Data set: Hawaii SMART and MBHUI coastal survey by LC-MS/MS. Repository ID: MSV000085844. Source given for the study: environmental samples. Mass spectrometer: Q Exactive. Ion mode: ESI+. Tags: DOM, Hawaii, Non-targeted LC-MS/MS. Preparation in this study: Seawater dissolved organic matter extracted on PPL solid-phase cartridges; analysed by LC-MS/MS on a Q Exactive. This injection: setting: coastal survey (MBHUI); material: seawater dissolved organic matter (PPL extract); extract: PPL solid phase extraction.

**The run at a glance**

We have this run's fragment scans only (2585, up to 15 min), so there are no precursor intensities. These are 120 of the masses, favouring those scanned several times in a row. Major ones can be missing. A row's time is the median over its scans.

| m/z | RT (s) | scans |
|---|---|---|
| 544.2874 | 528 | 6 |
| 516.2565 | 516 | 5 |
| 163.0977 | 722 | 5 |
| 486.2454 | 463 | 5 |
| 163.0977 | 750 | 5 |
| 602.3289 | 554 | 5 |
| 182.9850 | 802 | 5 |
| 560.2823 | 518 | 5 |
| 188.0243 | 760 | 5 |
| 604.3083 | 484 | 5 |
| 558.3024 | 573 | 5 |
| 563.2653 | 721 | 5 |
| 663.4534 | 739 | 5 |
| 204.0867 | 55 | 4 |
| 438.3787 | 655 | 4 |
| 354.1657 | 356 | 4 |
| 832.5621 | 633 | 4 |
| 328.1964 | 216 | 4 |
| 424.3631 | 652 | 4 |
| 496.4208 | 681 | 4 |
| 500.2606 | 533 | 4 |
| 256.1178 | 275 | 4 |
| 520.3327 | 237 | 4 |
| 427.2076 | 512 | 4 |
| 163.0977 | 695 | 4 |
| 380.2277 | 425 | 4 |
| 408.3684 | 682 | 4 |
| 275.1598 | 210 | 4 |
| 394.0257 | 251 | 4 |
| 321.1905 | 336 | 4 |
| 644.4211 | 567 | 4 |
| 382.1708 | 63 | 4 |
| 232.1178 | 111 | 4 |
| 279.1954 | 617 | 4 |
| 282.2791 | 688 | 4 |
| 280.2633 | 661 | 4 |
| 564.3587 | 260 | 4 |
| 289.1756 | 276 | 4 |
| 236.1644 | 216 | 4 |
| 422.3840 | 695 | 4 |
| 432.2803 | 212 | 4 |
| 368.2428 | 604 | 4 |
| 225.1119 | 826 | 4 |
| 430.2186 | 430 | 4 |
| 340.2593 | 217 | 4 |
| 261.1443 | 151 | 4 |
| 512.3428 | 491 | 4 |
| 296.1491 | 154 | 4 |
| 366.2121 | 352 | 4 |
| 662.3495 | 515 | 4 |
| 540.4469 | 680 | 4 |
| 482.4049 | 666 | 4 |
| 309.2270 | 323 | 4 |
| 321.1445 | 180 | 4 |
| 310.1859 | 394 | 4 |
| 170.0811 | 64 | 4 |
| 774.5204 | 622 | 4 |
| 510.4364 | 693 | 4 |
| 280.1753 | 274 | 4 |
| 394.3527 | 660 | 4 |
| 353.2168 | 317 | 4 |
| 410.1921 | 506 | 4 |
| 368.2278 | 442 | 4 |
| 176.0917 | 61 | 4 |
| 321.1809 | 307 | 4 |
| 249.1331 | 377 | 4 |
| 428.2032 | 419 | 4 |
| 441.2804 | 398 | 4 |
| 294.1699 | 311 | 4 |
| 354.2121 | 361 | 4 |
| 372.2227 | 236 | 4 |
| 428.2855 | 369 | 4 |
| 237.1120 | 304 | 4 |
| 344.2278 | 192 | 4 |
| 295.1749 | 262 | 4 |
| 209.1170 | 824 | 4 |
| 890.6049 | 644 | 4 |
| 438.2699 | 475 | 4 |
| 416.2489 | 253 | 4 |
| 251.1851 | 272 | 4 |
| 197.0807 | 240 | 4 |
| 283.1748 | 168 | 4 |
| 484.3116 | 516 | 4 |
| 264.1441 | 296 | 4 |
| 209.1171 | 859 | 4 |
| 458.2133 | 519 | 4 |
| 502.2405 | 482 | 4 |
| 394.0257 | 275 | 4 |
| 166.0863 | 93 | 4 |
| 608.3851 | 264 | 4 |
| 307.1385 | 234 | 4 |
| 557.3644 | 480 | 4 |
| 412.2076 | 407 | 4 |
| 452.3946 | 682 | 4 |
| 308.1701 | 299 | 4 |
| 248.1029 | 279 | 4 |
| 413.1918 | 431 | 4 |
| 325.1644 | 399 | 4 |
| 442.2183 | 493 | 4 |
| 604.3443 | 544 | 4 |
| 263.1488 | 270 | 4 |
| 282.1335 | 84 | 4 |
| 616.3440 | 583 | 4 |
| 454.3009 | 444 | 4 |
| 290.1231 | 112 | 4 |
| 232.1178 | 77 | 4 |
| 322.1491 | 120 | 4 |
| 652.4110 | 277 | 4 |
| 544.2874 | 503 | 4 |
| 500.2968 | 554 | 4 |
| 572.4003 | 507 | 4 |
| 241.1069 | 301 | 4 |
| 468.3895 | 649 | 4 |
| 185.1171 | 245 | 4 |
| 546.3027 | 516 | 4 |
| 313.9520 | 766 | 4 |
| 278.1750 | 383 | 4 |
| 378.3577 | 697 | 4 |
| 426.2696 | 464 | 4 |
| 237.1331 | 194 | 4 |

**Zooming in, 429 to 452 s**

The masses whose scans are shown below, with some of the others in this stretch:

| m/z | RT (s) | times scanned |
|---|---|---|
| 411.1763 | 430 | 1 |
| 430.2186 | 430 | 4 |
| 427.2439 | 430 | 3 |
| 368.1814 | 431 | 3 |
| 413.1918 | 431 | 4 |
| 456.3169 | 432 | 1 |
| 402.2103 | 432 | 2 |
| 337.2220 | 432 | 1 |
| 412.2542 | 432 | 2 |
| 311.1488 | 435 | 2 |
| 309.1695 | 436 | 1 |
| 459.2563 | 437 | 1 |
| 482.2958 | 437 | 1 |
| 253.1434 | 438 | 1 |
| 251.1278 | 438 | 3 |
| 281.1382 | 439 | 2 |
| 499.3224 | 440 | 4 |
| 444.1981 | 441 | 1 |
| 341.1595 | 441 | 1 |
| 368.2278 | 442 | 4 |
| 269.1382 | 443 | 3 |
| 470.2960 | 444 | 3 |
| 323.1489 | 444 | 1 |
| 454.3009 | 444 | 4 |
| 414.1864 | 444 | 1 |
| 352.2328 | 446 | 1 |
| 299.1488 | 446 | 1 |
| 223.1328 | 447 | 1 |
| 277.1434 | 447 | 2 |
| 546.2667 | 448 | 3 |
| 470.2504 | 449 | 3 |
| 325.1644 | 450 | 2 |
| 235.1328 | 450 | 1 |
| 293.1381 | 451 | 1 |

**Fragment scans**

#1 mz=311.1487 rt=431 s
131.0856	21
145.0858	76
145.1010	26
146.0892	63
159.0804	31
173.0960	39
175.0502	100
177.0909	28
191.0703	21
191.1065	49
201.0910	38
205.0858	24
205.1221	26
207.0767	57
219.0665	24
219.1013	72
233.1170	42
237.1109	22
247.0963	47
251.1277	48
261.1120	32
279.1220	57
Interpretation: The ion is C16H23O6+. Confidence 1.00.
Peaks:
- m/z 131.0856 C10H11+
- m/z 145.0858 C7H13O3+
- m/z 145.1010 C11H13+
- m/z 159.0804 C11H11O+
- m/z 173.0960 C12H13O+
- m/z 177.0909 C11H13O2+
- m/z 191.0703 C11H11O3+
- m/z 191.1065 C12H15O2+
- m/z 201.0910 C13H13O2+
- m/z 205.0858 C12H13O3+
- m/z 205.1221 C13H17O2+
- m/z 219.1013 C13H15O3+ loss of C3H8O3
- m/z 233.1170 C14H17O3+ loss of C2H6O3
- m/z 247.0963 C14H15O4+
- m/z 251.1277 C14H19O4+ loss of C2H4O2
- m/z 261.1120 C15H17O4+

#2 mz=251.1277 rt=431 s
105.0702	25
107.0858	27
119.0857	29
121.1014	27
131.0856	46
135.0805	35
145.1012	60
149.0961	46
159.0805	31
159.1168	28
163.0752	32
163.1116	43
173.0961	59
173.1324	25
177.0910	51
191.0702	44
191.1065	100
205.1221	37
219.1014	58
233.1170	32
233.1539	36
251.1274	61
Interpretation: C14H19O4+; most likely C14H18O4 as [M+H]+. No structure assigned. Confidence 0.83.
Peaks:
- m/z 105.0702 C8H9+
- m/z 107.0858 C8H11+
- m/z 119.0857 C9H11+
- m/z 121.1014 C9H13+
- m/z 131.0856 C10H11+
- m/z 135.0805 C9H11O+
- m/z 145.1012 C11H13+
- m/z 149.0961 C10H13O+
- m/z 159.0805 C11H11O+ loss of C3H8O3
- m/z 159.1168 C12H15+ loss of C2H4O4
- m/z 163.0752 C10H11O2+ loss of C4H8O2
- m/z 163.1116 C11H15O+ loss of C3H4O3
- m/z 173.0961 C12H13O+ loss of C2H6O3
- m/z 173.1324 C13H17+ loss of CH2O4
- m/z 177.0910 C11H13O2+ loss of C3H6O2
- m/z 191.0702 C11H11O3+ loss of C3H8O
- m/z 191.1065 C12H15O2+ loss of C2H4O2
- m/z 205.1221 C13H17O2+ loss of CH2O2
- m/z 219.1014 C13H15O3+ loss of CH4O
- m/z 233.1170 C14H17O3+ loss of H2O
- m/z 251.1274 C14H19O4+ (precursor)

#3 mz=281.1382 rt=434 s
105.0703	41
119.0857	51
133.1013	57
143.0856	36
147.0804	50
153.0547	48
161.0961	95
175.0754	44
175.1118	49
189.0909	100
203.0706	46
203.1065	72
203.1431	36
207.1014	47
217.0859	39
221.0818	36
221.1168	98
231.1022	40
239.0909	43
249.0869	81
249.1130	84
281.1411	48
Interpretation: The ion is C15H21O5+. Confidence 1.00.
Peaks:
- m/z 105.0703 C8H9+
- m/z 119.0857 C9H11+
- m/z 133.1013 C10H13+
- m/z 143.0856 C11H11+
- m/z 147.0804 C10H11O+
- m/z 153.0547 C8H9O3+
- m/z 161.0961 C11H13O+
- m/z 175.0754 C11H11O2+
- m/z 175.1118 C12H15O+
- m/z 189.0909 C12H13O2+ loss of C3H8O3
- m/z 203.0706 C12H11O3+
- m/z 203.1065 C13H15O2+ loss of C2H6O3
- m/z 203.1431 C14H19O+ loss of CH2O4
- m/z 207.1014 C12H15O3+ loss of C3H6O2
- m/z 217.0859 C13H13O3+
- m/z 221.0818 C12H13O4+ loss of C3H8O
- m/z 231.1022 C14H15O3+
- m/z 249.1130 C14H17O4+ loss of CH4O
- m/z 281.1411 C15H21O5+ (precursor)

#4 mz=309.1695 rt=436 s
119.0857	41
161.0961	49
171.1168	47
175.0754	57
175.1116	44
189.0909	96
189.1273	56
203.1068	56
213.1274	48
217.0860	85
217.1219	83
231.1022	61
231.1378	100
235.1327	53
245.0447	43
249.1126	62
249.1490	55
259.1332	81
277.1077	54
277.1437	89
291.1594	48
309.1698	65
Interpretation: The ion is C17H25O5+. Confidence 1.00.
Peaks:
- m/z 119.0857 C9H11+
- m/z 161.0961 C11H13O+
- m/z 171.1168 C13H15+
- m/z 175.0754 C11H11O2+
- m/z 175.1116 C12H15O+
- m/z 189.0909 C12H13O2+
- m/z 189.1273 C13H17O+
- m/z 203.1068 C13H15O2+
- m/z 213.1274 C15H17O+
- m/z 231.1022 C14H15O3+
- m/z 231.1378 C15H19O2+ loss of C2H6O3
- m/z 235.1327 C14H19O3+ loss of C3H6O2
- m/z 249.1126 C14H17O4+ loss of C3H8O
- m/z 249.1490 C15H21O3+ loss of C2H4O2
- m/z 259.1332 C16H19O3+
- m/z 277.1437 C16H21O4+ loss of CH4O
- m/z 291.1594 C17H23O4+ loss of H2O
- m/z 309.1698 C17H25O5+ (precursor)

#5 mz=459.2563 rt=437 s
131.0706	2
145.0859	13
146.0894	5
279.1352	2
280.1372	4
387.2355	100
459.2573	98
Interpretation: By mass alone: 145.0859 C7H13O3+. Candidate ion formulas, none certain: C27H39O4S+ 0.22; C21H40NaO9+ 0.18.

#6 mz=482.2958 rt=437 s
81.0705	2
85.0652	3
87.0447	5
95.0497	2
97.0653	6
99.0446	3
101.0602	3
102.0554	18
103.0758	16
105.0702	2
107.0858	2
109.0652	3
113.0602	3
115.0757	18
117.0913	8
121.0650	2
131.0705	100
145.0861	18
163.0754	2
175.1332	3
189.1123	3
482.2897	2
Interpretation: Best ion formula, uncertain: C22H44NO10+. Another ion of the same compound would help confirm this. Confidence 0.73.
Peaks:
- m/z 87.0447 C4H7O2+
- m/z 97.0653 C6H9O+
- m/z 102.0554 C4H8NO2+
- m/z 103.0758 C5H11O2+
- m/z 115.0757 C6H11O2+
- m/z 117.0913 C6H13O2+
- m/z 131.0705 C6H11O3+
- m/z 145.0861 C7H13O3+

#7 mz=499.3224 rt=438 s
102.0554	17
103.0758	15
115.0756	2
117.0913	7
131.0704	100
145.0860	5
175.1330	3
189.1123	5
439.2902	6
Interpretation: By mass alone: 145.0860 C7H13O3+, 131.0704 C6H11O3+, 117.0913 C6H13O2+, 103.0758 C5H11O2+, 102.0554 C4H8NO2+. Candidate ion formulas, none certain: C22H47N2O10+ 0.27.

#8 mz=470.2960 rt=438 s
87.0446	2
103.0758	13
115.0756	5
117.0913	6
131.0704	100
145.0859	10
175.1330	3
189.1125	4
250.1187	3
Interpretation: Best ion formula, uncertain: C21H44NO10+. Confidence 0.71.
Peaks:
- m/z 103.0758 C5H11O2+
- m/z 115.0756 C6H11O2+
- m/z 117.0913 C6H13O2+
- m/z 131.0704 C6H11O3+
- m/z 145.0859 C7H13O3+
- m/z 189.1125 C9H17O4+

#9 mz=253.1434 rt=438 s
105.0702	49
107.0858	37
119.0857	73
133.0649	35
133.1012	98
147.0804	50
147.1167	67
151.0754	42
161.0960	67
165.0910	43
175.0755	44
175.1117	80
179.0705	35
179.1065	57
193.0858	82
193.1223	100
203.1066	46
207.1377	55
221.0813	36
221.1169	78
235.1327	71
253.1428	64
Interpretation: C14H21O4+; most likely C14H20O4 as [M+H]+. No structure assigned. Confidence 0.78.
Peaks:
- m/z 105.0702 C8H9+
- m/z 107.0858 C8H11+
- m/z 119.0857 C9H11+
- m/z 133.0649 C9H9O+
- m/z 133.1012 C10H13+
- m/z 147.0804 C10H11O+
- m/z 147.1167 C11H15+
- m/z 151.0754 C9H11O2+
- m/z 161.0960 C11H13O+ loss of C3H8O3
- m/z 165.0910 C10H13O2+ loss of C4H8O2
- m/z 175.0755 C11H11O2+
- m/z 175.1117 C12H15O+ loss of C2H6O3
- m/z 179.0705 C10H11O3+ loss of C4H10O
- m/z 179.1065 C11H15O2+ loss of C3H6O2
- m/z 193.0858 C11H13O3+ loss of C3H8O
- m/z 193.1223 C12H17O2+ loss of C2H4O2
- m/z 203.1066 C13H15O2+
- m/z 207.1377 C13H19O2+ loss of CH2O2
- m/z 235.1327 C14H19O3+ loss of H2O
- m/z 253.1428 C14H21O4+ (precursor)

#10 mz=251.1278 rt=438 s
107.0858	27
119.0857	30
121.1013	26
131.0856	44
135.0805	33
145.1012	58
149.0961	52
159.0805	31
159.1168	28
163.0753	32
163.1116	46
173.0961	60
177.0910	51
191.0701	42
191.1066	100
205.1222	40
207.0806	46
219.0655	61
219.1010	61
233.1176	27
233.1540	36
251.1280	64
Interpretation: C14H19O4+; most likely C14H18O4 as [M+H]+. No structure assigned. Confidence 0.83.
Peaks:
- m/z 107.0858 C8H11+
- m/z 119.0857 C9H11+
- m/z 121.1013 C9H13+
- m/z 131.0856 C10H11+
- m/z 135.0805 C9H11O+
- m/z 145.1012 C11H13+
- m/z 149.0961 C10H13O+
- m/z 159.0805 C11H11O+ loss of C3H8O3
- m/z 159.1168 C12H15+ loss of C2H4O4
- m/z 163.0753 C10H11O2+ loss of C4H8O2
- m/z 163.1116 C11H15O+ loss of C3H4O3
- m/z 173.0961 C12H13O+ loss of C2H6O3
- m/z 177.0910 C11H13O2+ loss of C3H6O2
- m/z 191.0701 C11H11O3+ loss of C3H8O
- m/z 191.1066 C12H15O2+ loss of C2H4O2
- m/z 205.1222 C13H17O2+ loss of CH2O2
- m/z 233.1176 C14H17O3+ loss of H2O
- m/z 251.1280 C14H19O4+ (precursor)

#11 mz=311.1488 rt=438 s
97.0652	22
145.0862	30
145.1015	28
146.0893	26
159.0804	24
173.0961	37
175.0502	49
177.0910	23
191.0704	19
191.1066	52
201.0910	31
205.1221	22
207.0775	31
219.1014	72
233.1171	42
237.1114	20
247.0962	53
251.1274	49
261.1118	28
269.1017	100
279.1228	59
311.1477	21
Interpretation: C16H23O6+; most likely C16H22O6 as [M+H]+. No structure assigned. Confidence 0.88.
Peaks:
- m/z 97.0652 C6H9O+
- m/z 145.0862 C7H13O3+
- m/z 145.1015 C11H13+
- m/z 159.0804 C11H11O+
- m/z 173.0961 C12H13O+
- m/z 177.0910 C11H13O2+
- m/z 191.0704 C11H11O3+
- m/z 191.1066 C12H15O2+
- m/z 201.0910 C13H13O2+
- m/z 205.1221 C13H17O2+
- m/z 219.1014 C13H15O3+ loss of C3H8O3
- m/z 233.1171 C14H17O3+ loss of C2H6O3
- m/z 279.1228 C15H19O5+ loss of CH4O
- m/z 311.1477 C16H23O6+ (precursor)

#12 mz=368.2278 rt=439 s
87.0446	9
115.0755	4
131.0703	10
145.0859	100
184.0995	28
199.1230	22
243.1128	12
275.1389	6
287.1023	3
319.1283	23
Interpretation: C16H34NO8+; most likely C16H30O8 as [M+NH4]+. No structure assigned. Confidence 0.89.
Peaks:
- m/z 87.0446 C4H7O2+
- m/z 115.0755 C6H11O2+
- m/z 131.0703 C6H11O3+
- m/z 145.0859 C7H13O3+

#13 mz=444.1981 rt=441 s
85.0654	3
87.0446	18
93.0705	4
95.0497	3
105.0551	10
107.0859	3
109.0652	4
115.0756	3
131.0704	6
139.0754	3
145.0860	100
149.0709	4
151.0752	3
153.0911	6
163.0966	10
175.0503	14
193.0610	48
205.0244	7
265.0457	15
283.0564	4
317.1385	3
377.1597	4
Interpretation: By mass alone: 145.0860 C7H13O3+, 131.0704 C6H11O3+, 105.0551 C4H9O3+, 87.0446 C4H7O2+.

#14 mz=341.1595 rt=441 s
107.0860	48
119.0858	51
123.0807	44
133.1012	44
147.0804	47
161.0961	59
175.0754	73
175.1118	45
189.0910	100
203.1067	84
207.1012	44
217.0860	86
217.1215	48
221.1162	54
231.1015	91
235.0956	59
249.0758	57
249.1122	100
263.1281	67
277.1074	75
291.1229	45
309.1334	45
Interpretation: C17H25O7+; most likely C17H24O7 as [M+H]+. No structure assigned. Confidence 0.94.
Peaks:
- m/z 107.0860 C8H11+
- m/z 119.0858 C9H11+
- m/z 123.0807 C8H11O+
- m/z 133.1012 C10H13+
- m/z 147.0804 C10H11O+
- m/z 161.0961 C11H13O+
- m/z 175.0754 C11H11O2+
- m/z 175.1118 C12H15O+
- m/z 189.0910 C12H13O2+
- m/z 203.1067 C13H15O2+
- m/z 231.1015 C14H15O3+
- m/z 249.1122 C14H17O4+ loss of C3H8O3
- m/z 263.1281 C15H19O4+ loss of C2H6O3
- m/z 277.1074 C15H17O5+
- m/z 291.1229 C16H19O5+
- m/z 309.1334 C16H21O6+ loss of CH4O

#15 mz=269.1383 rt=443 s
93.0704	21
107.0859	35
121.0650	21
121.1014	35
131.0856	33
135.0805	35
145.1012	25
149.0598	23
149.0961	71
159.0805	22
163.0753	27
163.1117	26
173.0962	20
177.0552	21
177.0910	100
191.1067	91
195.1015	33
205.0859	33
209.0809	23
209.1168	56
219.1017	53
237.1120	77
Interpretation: C14H21O5+; most likely C14H20O5 as [M+H]+. No structure assigned. This scan alone may not settle the call. Confidence 0.82.
Peaks:
- m/z 93.0704 C7H9+
- m/z 107.0859 C8H11+
- m/z 121.0650 C8H9O+
- m/z 121.1014 C9H13+
- m/z 131.0856 C10H11+
- m/z 135.0805 C9H11O+
- m/z 145.1012 C11H13+
- m/z 149.0598 C9H9O2+
- m/z 149.0961 C10H13O+
- m/z 159.0805 C11H11O+
- m/z 163.0753 C10H11O2+
- m/z 163.1117 C11H15O+
- m/z 173.0962 C12H13O+
- m/z 177.0910 C11H13O2+ loss of C3H8O3
- m/z 191.1067 C12H15O2+ loss of C2H6O3
- m/z 195.1015 C11H15O3+ loss of C3H6O2
- m/z 205.0859 C12H13O3+
- m/z 209.0809 C11H13O4+ loss of C3H8O
- m/z 219.1017 C13H15O3+
- m/z 237.1120 C13H17O4+ loss of CH4O

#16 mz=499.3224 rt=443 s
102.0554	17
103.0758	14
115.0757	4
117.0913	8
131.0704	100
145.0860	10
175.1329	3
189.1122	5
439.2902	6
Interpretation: By mass alone: 145.0860 C7H13O3+, 131.0704 C6H11O3+, 117.0913 C6H13O2+, 103.0758 C5H11O2+, 102.0554 C4H8NO2+. Candidate ion formulas, none certain: C22H47N2O10+ 0.25.

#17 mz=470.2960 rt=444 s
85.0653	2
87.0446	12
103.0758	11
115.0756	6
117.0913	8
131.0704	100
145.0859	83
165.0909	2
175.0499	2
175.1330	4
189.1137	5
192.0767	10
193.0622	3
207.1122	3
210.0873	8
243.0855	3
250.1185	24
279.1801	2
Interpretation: C21H44NO10+; most likely C21H40O10 as [M+NH4]+. No structure assigned. Confidence 0.82.
Peaks:
- m/z 87.0446 C4H7O2+
- m/z 103.0758 C5H11O2+
- m/z 115.0756 C6H11O2+
- m/z 117.0913 C6H13O2+
- m/z 131.0704 C6H11O3+
- m/z 145.0859 C7H13O3+
- m/z 175.1330 C9H19O3+
- m/z 189.1137 C9H17O4+
Chance of each structure for C21H40O10 [M+NH4]+:
- C=COCCOCCOCCOCCOCCOCCOCCOCCC(=O)OCC (18%)
- not listed (82%)

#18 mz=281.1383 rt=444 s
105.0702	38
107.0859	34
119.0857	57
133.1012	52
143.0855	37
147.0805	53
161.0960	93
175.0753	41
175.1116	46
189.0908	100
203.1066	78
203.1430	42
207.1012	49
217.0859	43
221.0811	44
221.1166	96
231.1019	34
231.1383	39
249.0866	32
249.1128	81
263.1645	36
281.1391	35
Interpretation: The ion is C15H21O5+. Confidence 1.00.
Peaks:
- m/z 105.0702 C8H9+
- m/z 107.0859 C8H11+
- m/z 119.0857 C9H11+
- m/z 133.1012 C10H13+
- m/z 143.0855 C11H11+
- m/z 147.0805 C10H11O+
- m/z 161.0960 C11H13O+
- m/z 175.0753 C11H11O2+
- m/z 175.1116 C12H15O+
- m/z 189.0908 C12H13O2+ loss of C3H8O3
- m/z 203.1066 C13H15O2+ loss of C2H6O3
- m/z 203.1430 C14H19O+ loss of CH2O4
- m/z 217.0859 C13H13O3+
- m/z 221.0811 C12H13O4+ loss of C3H8O
- m/z 231.1019 C14H15O3+
- m/z 249.1128 C14H17O4+ loss of CH4O
- m/z 281.1391 C15H21O5+ (precursor)

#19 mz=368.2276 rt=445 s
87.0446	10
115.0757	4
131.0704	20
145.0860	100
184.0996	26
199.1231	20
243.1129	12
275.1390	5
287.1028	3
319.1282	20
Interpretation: C16H34NO8+; most likely C16H30O8 as [M+NH4]+. No structure assigned. Confidence 0.89.
Peaks:
- m/z 87.0446 C4H7O2+
- m/z 115.0757 C6H11O2+
- m/z 131.0704 C6H11O3+
- m/z 145.0860 C7H13O3+

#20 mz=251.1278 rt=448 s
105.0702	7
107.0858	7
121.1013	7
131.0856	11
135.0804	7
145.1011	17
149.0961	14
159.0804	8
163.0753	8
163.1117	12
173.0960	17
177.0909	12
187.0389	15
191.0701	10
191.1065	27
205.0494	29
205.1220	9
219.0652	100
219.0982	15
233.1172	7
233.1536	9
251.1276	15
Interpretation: C14H19O4+; most likely C14H18O4 as [M+H]+. No structure assigned. Much of the strong signal is not assigned to this ion.

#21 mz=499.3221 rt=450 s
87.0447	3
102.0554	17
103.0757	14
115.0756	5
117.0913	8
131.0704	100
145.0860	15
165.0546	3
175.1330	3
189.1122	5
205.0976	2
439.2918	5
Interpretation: By mass alone: 145.0860 C7H13O3+, 131.0704 C6H11O3+, 117.0913 C6H13O2+, 103.0757 C5H11O2+, 102.0554 C4H8NO2+. Candidate ion formulas, none certain: C22H47N2O10+ 0.19.

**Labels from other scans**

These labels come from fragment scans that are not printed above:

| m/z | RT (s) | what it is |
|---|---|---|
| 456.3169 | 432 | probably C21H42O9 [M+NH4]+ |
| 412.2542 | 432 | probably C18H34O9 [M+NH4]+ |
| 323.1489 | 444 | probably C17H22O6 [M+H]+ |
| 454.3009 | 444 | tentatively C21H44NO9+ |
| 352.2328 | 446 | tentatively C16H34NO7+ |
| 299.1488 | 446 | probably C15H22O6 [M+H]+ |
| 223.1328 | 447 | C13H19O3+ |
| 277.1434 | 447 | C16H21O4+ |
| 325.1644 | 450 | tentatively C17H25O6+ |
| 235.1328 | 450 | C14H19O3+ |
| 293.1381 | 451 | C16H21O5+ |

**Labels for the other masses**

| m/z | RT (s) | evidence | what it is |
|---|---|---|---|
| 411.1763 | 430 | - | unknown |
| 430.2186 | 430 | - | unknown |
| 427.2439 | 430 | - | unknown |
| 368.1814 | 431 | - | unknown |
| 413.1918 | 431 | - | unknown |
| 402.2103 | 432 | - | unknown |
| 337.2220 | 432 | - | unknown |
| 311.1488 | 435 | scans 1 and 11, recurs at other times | probably C16H22O6 [M+H]+ (perhaps background, or a peak's tail) |
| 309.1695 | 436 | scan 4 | C17H25O5+ |
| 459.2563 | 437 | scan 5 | unknown |
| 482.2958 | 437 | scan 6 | tentatively C22H44NO10+ |
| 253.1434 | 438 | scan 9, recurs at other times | probably C14H20O4 [M+H]+ (perhaps background, or a peak's tail) |
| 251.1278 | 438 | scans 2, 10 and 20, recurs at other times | probably C14H18O4 [M+H]+ (perhaps background, or a peak's tail) |
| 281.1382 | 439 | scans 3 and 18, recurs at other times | C15H21O5+ (perhaps background, or a peak's tail) |
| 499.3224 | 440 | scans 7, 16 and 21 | unknown |
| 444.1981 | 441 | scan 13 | unknown |
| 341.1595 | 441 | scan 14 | probably C17H24O7 [M+H]+ |
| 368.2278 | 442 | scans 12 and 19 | probably C16H30O8 [M+NH4]+ |
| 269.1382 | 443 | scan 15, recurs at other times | probably C14H20O5 [M+H]+ (perhaps background, or a peak's tail) |
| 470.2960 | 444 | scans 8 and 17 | probably C21H40O10 [M+NH4]+ |
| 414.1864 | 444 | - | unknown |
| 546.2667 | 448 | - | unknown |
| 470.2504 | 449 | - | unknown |